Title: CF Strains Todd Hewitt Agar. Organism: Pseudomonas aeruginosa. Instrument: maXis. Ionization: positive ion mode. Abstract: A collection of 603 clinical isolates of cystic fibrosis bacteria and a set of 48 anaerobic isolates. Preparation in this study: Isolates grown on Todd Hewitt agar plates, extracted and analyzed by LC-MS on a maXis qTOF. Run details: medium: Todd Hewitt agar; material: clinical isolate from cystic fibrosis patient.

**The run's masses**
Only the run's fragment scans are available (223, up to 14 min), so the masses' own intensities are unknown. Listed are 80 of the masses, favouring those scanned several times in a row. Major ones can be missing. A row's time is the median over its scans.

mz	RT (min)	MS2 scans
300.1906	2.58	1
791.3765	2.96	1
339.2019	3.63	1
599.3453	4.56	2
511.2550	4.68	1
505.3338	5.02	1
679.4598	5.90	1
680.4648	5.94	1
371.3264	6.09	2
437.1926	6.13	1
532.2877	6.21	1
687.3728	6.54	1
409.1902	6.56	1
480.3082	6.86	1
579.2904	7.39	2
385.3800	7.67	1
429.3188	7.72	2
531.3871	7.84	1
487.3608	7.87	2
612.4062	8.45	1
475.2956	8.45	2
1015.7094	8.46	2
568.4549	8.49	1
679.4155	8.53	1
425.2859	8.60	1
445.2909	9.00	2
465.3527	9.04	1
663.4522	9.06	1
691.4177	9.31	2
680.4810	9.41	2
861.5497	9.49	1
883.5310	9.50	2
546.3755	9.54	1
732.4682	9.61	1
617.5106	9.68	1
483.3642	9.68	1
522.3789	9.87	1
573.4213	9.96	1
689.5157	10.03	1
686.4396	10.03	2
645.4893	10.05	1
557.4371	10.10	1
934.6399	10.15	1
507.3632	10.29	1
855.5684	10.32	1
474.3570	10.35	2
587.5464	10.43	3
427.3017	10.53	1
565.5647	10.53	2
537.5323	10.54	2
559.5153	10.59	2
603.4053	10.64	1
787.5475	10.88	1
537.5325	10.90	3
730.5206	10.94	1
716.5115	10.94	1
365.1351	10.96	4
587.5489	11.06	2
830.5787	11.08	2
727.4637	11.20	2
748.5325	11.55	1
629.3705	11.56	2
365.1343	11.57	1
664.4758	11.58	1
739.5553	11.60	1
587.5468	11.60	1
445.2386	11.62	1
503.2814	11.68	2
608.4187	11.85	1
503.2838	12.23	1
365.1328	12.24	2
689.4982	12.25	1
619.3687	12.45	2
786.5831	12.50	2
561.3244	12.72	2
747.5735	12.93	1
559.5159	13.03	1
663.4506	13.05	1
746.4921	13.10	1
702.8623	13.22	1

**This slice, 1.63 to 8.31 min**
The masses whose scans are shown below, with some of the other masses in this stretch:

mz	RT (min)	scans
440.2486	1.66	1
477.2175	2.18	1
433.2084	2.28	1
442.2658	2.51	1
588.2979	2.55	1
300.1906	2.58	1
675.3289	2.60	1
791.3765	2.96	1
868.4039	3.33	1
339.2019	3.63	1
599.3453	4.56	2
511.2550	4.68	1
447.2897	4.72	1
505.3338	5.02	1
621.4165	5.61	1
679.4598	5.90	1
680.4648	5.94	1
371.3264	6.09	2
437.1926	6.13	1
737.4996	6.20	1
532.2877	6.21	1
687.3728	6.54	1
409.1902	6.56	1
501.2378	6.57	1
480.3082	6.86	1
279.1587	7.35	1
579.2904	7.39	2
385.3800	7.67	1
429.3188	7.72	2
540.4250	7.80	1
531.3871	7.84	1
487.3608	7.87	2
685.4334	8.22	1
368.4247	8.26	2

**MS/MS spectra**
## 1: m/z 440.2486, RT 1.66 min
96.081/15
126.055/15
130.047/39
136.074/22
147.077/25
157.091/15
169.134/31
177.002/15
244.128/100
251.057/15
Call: Low-mass fragments fit 169.134 C9H17N2O+, 96.081 C6H10N+.

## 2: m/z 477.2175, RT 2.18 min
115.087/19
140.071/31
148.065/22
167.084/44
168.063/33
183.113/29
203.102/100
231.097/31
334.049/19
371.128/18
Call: Low-mass fragments fit 115.087 C5H11N2O+.

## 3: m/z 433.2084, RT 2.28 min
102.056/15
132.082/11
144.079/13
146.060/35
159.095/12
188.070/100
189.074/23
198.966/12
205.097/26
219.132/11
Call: C21H29N4O6+; most likely C21H28N4O6 as [M+H]+. No structure assigned. This scan alone may not settle the call.
Fragment ions: 102.056 C4H8NO2+; 144.079 C10H10N+; 146.060 C9H8NO+; 188.070 C11H10NO2+; 205.097 C11H13N2O2+; 219.132 C9H19N2O4+
Candidates for C21H28N4O6 [M+H]+, with the chance of each: CC(C)C(NC(=O)C(N)CCC(=O)NC(Cc1c[nH]c2ccccc12)C(=O)O)C(=O)O (in silico): 0.04; CC(C)C(NC(=O)C(N)CCC(=O)O)C(=O)NC(Cc1c[nH]c2ccccc12)C(=O)O: 0.04; CC(C)(C)OC(=O)NC(CCC(=O)NC(Cc1c[nH]c2ccccc12)C(=O)O)C(N)=O: 0.03; not listed: 0.89

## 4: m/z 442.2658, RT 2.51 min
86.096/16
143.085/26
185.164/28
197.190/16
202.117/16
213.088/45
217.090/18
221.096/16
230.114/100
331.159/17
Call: Ion formula probably C20H36N5O6+. This spectrum alone may not be enough to confirm it.
Fragment ions: 86.096 C5H12N+; 143.085 C11H11+; 185.164 C10H21N2O+; 197.190 C13H25O+; 202.117 C8H16N3O3+; 213.088 C9H13N2O4+; 221.096 C16H13O+; 230.114 C9H16N3O4+; 331.159 C13H23N4O6+

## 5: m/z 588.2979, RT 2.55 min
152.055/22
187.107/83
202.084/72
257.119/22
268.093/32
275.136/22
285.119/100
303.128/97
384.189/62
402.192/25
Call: C24H42N7O10+; most likely C24H41N7O10 as [M+H]+. No structure assigned. Likely class: Carboxylic acids and derivatives.
Fragment ions: 187.107 C8H15N2O3+; 202.084 C8H8N7+

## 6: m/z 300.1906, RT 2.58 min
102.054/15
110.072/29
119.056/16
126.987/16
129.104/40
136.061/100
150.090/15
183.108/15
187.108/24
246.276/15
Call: Ion formula probably C14H26N3O4+. This spectrum alone may not be enough to confirm it.
Fragment ions: 102.054 C4H8NO2+; 110.072 C5H8N3+; 136.061 C4H10NO4+; 150.090 C9H12NO+; 187.108 C8H15N2O3+

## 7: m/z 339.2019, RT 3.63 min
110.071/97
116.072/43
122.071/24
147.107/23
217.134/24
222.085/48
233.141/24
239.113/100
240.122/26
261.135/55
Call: Candidate ion formulas, none certain: C16H27N4O4+, score 0.15.

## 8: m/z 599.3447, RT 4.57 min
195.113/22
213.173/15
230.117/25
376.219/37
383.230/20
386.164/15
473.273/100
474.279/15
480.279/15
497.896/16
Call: Unknown.

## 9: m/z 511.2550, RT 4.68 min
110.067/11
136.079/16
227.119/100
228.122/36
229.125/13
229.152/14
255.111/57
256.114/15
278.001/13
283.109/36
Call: Composition C27H35N4O6+; not identified further. This scan alone may not settle the call.

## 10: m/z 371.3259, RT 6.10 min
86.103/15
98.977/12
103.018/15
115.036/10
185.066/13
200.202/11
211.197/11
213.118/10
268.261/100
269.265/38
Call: Ion formula probably C21H43N2O3+.

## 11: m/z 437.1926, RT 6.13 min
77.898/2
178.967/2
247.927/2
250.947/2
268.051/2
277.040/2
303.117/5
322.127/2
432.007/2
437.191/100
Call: Ion formula probably C24H30NaO6+. Another ion of the same compound would help confirm this.

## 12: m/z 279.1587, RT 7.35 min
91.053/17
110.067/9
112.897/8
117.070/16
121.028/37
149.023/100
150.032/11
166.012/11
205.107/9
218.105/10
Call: C16H23O4+; most likely C16H22O4 as [M+H]+. No structure assigned. Likely class: Benzene and substituted derivatives.
Fragment ions: 91.053 C7H7+; 117.070 C9H9+; 121.028 C7H5O2+; 149.023 C8H5O3+
Candidates for C16H22O4 [M+H]+, with the chance of each: Octyl hydrogen phthalate, CCCCCCCCOC(=O)c1ccccc1C(=O)O: 0.11; Diisobutyl phthalate, CC(C)COC(=O)c1ccccc1C(=O)OCC(C)C: 0.06; Butyl isobutyl phthalate, CCCCOC(=O)c1ccccc1C(=O)OCC(C)C: 0.03; not listed: 0.80

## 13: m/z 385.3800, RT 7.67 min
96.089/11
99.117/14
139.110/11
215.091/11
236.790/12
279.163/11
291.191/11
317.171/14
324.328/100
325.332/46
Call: Ion formula probably C23H49N2O2+. This scan alone may not settle the call.

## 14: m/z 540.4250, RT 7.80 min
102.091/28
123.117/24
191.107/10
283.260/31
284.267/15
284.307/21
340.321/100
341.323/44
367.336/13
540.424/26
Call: Ion formula probably C31H58NO6+.
Fragment ions: 102.091 C5H12NO+; 123.117 C9H15+; 191.107 C12H15O2+; 283.260 C18H35O2+; 340.321 C21H42NO2+; 540.424 precursor

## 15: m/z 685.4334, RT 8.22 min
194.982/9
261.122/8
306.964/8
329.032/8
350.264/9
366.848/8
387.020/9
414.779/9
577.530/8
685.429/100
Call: Composition C42H63NaO4P+; not identified further. Another ion of the same compound would help confirm this.

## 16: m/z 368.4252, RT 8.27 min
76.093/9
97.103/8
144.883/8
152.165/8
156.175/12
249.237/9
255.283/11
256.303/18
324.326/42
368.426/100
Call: Ion formula probably C25H54N+.

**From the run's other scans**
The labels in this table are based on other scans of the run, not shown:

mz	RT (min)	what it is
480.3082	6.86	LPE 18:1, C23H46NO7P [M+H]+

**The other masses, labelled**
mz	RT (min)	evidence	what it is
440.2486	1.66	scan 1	unknown
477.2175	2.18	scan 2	unknown
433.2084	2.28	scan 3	probably C21H28N4O6 [M+H]+
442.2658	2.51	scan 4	tentatively C20H36N5O6+
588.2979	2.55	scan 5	probably C24H41N7O10 [M+H]+
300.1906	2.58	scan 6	tentatively C14H26N3O4+
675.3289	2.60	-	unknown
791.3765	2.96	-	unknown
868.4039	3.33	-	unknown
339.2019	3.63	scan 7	unknown
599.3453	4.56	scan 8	unknown
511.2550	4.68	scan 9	probably C27H35N4O6+
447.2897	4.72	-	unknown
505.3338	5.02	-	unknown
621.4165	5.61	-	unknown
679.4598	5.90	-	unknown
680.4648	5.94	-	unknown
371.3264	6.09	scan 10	tentatively C21H43N2O3+
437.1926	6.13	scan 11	tentatively C24H30NaO6+
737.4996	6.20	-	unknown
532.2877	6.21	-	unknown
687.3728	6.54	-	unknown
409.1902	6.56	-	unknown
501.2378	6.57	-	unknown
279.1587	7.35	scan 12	probably C16H22O4 [M+H]+
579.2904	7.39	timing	probably [2M+Na]+ of the molecule that gives 279.1587 (C16H22O4)
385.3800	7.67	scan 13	tentatively C23H49N2O2+
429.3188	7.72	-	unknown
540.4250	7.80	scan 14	tentatively C31H58NO6+
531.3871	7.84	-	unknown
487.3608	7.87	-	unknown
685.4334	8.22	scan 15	probably C42H63NaO4P+
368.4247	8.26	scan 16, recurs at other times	tentatively C25H54N+ (perhaps background, or a peak's tail)

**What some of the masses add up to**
- At 7.35 min, 2 masses probably come from one molecule, C16H22O4: 279.1587 [M+H]+ and 579.2904 [2M+Na]+.